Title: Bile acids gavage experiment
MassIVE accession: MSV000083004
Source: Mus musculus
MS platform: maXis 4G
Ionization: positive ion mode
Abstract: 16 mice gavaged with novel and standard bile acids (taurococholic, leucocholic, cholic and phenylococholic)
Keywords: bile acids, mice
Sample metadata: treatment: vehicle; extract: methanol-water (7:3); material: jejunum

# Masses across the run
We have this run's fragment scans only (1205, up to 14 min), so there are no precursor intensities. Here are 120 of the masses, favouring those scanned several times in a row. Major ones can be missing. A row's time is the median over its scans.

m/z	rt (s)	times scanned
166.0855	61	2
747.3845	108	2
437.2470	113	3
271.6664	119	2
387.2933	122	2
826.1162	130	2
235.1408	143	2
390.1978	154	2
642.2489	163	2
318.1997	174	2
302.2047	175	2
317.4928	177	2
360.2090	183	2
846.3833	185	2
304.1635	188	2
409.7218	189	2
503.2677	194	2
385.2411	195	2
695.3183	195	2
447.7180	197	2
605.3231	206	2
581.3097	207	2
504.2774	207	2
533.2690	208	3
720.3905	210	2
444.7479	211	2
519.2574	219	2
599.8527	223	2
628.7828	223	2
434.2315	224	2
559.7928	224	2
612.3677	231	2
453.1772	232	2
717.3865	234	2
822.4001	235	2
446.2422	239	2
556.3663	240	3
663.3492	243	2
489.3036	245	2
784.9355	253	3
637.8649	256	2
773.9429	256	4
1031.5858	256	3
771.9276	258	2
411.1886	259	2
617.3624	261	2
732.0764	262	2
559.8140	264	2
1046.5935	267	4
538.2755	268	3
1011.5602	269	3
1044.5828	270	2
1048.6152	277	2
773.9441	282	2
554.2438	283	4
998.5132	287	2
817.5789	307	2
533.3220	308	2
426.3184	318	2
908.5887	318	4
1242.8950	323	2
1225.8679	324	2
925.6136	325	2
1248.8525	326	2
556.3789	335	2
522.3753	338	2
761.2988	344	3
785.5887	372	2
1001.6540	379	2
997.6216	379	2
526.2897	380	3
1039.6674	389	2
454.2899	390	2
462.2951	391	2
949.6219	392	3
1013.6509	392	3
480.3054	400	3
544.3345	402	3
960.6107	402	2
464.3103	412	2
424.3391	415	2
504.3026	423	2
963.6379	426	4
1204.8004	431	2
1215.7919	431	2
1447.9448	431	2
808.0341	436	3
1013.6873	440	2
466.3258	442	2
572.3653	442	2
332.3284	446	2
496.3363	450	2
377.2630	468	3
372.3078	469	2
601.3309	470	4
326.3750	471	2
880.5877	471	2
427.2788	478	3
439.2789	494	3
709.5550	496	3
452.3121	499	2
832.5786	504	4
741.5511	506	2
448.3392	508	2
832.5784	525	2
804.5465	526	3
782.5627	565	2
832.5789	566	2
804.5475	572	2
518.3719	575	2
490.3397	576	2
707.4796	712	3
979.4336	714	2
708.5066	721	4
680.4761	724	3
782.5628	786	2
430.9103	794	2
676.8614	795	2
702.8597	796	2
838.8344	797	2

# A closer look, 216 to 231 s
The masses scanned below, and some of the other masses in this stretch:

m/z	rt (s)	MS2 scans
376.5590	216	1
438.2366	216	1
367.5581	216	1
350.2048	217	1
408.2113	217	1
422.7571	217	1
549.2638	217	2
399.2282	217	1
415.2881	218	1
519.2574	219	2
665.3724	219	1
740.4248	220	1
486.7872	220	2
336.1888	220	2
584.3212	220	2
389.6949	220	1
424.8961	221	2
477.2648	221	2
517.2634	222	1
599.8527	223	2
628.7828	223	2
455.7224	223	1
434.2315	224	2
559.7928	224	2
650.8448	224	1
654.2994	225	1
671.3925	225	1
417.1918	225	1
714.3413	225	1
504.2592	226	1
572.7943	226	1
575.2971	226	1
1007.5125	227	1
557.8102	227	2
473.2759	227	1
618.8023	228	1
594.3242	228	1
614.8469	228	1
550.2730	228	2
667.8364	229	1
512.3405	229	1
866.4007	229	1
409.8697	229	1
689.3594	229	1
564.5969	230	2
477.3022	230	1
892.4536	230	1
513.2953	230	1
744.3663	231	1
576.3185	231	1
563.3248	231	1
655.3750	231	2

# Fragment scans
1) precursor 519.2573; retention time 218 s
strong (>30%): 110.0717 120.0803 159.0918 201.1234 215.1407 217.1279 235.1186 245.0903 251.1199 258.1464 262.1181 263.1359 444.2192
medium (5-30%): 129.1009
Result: By mass alone: 159.0918 C10H11N2+, 120.0803 C8H10N+. Often a marker: 159.0918 (tryptophan immonium), 120.0803 (phenylalanine immonium); isomers are possible.

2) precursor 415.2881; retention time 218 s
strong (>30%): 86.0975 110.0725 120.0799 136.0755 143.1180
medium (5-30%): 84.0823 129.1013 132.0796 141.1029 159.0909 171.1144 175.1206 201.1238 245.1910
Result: C20H39N4O5+; most likely C20H38N4O5 as [M+H]+. No structure assigned. A better scan would help confirm this.
Assigned peaks: 120.0799 C8H10N+; 129.1013 C6H13N2O+; 136.0755 C8H10NO+; 141.1029 C7H13N2O+; 143.1180 C7H15N2O+; 159.0909 C10H11N2+; 201.1238 C9H17N2O3+; 245.1910 C17H25O+

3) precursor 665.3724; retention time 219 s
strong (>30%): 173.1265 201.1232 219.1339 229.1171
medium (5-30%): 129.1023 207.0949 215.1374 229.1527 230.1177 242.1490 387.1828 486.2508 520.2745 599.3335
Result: By mass alone: 129.1023 C6H13N2O+.

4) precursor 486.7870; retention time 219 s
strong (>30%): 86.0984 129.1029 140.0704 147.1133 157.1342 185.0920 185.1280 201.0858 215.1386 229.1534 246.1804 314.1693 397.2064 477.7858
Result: By mass alone: 157.1342 C8H17N2O+, 129.1029 C6H13N2O+.

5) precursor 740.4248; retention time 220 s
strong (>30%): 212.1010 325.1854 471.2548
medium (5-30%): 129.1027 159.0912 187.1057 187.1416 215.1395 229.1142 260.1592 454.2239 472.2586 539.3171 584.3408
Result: C33H58N9O10+; most likely C33H57N9O10 as [M+H]+. No structure assigned. A better scan would help confirm this.
Assigned peaks: 129.1027 C6H13N2O+; 159.0912 C10H11N2+; 215.1395 C10H19N2O3+; 454.2239 C15H32N7O9+

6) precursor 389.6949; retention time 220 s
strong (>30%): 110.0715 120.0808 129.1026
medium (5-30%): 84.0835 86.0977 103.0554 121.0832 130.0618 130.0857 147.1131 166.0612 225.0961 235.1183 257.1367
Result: By mass alone: 129.1026 C6H13N2O+, 120.0808 C8H10N+. Often a marker: 120.0808 (phenylalanine immonium); isomers are possible.

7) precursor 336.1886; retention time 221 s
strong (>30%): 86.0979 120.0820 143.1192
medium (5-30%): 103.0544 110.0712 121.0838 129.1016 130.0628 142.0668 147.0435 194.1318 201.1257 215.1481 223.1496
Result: Ion formula probably C17H26N3O4+.

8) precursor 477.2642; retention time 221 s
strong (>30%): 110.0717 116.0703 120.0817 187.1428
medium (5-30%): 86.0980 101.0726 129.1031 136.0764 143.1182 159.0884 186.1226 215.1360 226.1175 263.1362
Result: C24H37N4O6+; most likely C24H36N4O6 as [M+H]+. No structure assigned.

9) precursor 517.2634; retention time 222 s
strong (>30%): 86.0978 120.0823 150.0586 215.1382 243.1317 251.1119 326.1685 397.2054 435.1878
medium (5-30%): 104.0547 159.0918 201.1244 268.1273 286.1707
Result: Ion formula probably C26H37N4O7+. This ion alone may not settle the call.
Assigned peaks: 159.0918 C10H11N2+; 215.1382 C10H19N2O3+; 251.1119 C10H19O7+; 286.1707 C22H22+•; 435.1878 C20H27N4O7+ (loss of C6H10)

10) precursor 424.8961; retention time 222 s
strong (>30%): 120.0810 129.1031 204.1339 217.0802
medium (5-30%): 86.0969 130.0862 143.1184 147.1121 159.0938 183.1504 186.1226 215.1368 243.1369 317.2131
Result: By mass alone: 147.1121 C6H15N2O2+, 143.1184 C7H15N2O+, 120.0810 C8H10N+, 86.0969 C5H12N+. Often a marker: 120.0810 (phenylalanine immonium); isomers are possible.

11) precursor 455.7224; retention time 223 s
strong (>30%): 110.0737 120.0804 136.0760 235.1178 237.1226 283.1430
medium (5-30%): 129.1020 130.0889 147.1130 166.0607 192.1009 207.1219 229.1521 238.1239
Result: By mass alone: 136.0760 C8H10NO+, 120.0804 C8H10N+. Often a marker: 136.0760 (tyrosine immonium), 120.0804 (phenylalanine immonium); isomers are possible.

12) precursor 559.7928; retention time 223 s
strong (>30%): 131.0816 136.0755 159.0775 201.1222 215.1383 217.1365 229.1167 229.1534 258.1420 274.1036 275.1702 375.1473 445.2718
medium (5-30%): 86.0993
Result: Unassigned.

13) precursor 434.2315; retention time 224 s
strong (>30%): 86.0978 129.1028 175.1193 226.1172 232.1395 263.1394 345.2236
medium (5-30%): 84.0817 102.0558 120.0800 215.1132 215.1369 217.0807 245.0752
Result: By mass alone: 129.1028 C6H13N2O+, 120.0800 C8H10N+. Often a marker: 120.0800 (phenylalanine immonium); isomers are possible.

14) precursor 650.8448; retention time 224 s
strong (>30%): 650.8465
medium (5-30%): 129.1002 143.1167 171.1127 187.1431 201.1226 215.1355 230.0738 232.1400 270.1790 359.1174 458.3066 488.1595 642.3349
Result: No confident match or formula.

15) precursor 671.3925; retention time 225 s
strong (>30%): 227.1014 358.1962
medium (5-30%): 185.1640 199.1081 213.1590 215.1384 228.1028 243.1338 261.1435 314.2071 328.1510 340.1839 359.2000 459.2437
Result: C31H55N6O10+; most likely C31H54N6O10 as [M+H]+. No structure assigned.
Assigned peaks: 185.1640 C10H21N2O+; 199.1081 C9H15N2O3+; 213.1590 C11H21N2O2+; 215.1384 C10H19N2O3+; 261.1435 C11H21N2O5+; 314.2071 C15H28N3O4+; 328.1510 C14H22N3O6+; 358.1962 C16H28N3O6+; 459.2437 C20H35N4O8+

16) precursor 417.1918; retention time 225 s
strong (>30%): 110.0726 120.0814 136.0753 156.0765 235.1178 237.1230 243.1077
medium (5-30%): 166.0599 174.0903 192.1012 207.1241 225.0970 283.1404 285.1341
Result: By mass alone: 156.0765 C6H10N3O2+, 120.0814 C8H10N+. Often a marker: 120.0814 (phenylalanine immonium); isomers are possible.

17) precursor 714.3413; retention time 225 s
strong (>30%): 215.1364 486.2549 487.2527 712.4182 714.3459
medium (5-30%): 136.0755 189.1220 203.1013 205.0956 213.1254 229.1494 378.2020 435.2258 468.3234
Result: C34H48N7O10+; most likely C34H47N7O10 as [M+H]+. No structure assigned. A better scan would help confirm this.
Assigned peaks: 136.0755 C8H10NO+; 205.0956 C9H11N5O+•; 213.1254 C13H15N3+•; 714.3459 precursor

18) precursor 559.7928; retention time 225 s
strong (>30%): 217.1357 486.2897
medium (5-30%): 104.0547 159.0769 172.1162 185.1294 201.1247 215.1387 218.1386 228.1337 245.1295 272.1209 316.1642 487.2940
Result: Unknown.

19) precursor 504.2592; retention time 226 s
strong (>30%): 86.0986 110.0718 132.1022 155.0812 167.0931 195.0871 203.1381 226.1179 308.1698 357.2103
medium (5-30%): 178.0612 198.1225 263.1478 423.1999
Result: By mass alone: 132.1022 C6H14NO2+.

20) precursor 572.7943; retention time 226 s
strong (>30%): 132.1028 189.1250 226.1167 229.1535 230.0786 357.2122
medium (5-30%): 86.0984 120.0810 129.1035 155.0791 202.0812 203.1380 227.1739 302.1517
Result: By mass alone: 120.0810 C8H10N+. Often a marker: 120.0810 (phenylalanine immonium); isomers are possible.

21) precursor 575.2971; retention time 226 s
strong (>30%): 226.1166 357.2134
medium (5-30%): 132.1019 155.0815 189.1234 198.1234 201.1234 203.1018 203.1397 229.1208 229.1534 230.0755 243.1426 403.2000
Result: By mass alone: 155.0815 C7H11N2O2+, 132.1019 C6H14NO2+.

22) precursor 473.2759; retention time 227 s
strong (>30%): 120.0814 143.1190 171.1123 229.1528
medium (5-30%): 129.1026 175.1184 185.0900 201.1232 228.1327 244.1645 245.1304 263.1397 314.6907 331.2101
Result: Ion formula probably C25H37N4O5+. A better scan would help confirm this.
Assigned peaks: 120.0814 C8H10N+; 129.1026 C6H13N2O+; 171.1123 C8H15N2O2+; 175.1184 C6H15N4O2+; 201.1232 C9H17N2O3+; 244.1645 C11H22N3O3+; 263.1397 C14H19N2O3+

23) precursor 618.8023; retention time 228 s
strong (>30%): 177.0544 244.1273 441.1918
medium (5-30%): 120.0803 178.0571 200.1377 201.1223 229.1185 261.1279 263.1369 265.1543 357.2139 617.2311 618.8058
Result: By mass alone: 120.0803 C8H10N+.

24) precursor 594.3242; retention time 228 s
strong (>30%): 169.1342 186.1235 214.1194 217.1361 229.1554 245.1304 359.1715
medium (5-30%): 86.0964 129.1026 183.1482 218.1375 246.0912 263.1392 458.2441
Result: By mass alone: 169.1342 C9H17N2O+, 129.1026 C6H13N2O+, 86.0964 C5H12N+. Often a marker: 86.0964 (leucine or isoleucine immonium); isomers are possible.

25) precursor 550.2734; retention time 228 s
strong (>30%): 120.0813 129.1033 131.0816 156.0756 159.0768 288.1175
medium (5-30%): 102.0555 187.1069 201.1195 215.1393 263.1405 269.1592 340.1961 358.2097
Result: By mass alone: 131.0816 C5H11N2O2+, 120.0813 C8H10N+, 102.0555 C4H8NO2+. Often a marker: 120.0813 (phenylalanine immonium); isomers are possible.

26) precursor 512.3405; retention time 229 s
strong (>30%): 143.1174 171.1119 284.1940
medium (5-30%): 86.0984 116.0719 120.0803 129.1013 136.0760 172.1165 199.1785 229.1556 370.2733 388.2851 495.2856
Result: C25H46N5O6+; most likely C25H45N5O6 as [M+H]+. No structure assigned.
Assigned peaks: 120.0803 C8H10N+; 129.1013 C6H13N2O+; 136.0760 C8H10NO+; 143.1174 C7H15N2O+; 171.1119 C8H15N2O2+; 229.1556 C11H21N2O3+; 284.1940 C9H26N5O5+

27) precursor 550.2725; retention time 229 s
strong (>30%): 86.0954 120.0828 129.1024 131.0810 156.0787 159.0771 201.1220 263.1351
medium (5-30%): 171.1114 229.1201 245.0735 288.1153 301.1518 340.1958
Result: By mass alone: 131.0810 C5H11N2O2+, 129.1024 C6H13N2O+.

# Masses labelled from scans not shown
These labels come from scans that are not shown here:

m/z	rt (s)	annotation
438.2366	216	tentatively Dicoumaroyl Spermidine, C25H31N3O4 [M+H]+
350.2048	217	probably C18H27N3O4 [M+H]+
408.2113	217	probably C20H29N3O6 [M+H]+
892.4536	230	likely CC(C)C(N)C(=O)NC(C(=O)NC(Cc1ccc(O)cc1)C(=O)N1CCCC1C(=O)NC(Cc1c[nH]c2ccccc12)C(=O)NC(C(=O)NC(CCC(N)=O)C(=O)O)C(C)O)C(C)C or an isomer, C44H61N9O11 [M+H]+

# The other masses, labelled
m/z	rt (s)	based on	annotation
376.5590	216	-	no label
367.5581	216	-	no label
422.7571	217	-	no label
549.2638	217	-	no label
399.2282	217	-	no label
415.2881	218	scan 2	probably C20H38N4O5 [M+H]+
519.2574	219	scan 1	no label
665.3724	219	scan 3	no label
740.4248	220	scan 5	probably C33H57N9O10 [M+H]+
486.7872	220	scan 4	no label
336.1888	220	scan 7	tentatively C17H26N3O4+
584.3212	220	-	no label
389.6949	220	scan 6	no label
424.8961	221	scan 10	no label
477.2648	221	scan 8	probably C24H36N4O6 [M+H]+
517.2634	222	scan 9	tentatively C26H37N4O7+
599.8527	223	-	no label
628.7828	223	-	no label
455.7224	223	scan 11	no label
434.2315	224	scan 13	no label
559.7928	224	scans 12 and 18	no label
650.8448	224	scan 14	no label
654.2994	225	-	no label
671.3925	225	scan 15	probably C31H54N6O10 [M+H]+
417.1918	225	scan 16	no label
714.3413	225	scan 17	probably C34H47N7O10 [M+H]+
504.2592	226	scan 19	no label
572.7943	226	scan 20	no label
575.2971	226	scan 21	no label
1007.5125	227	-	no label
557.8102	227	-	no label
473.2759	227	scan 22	tentatively C25H37N4O5+
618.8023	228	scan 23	no label
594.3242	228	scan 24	no label
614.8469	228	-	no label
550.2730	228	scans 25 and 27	no label
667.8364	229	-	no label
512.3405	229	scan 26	probably C25H45N5O6 [M+H]+
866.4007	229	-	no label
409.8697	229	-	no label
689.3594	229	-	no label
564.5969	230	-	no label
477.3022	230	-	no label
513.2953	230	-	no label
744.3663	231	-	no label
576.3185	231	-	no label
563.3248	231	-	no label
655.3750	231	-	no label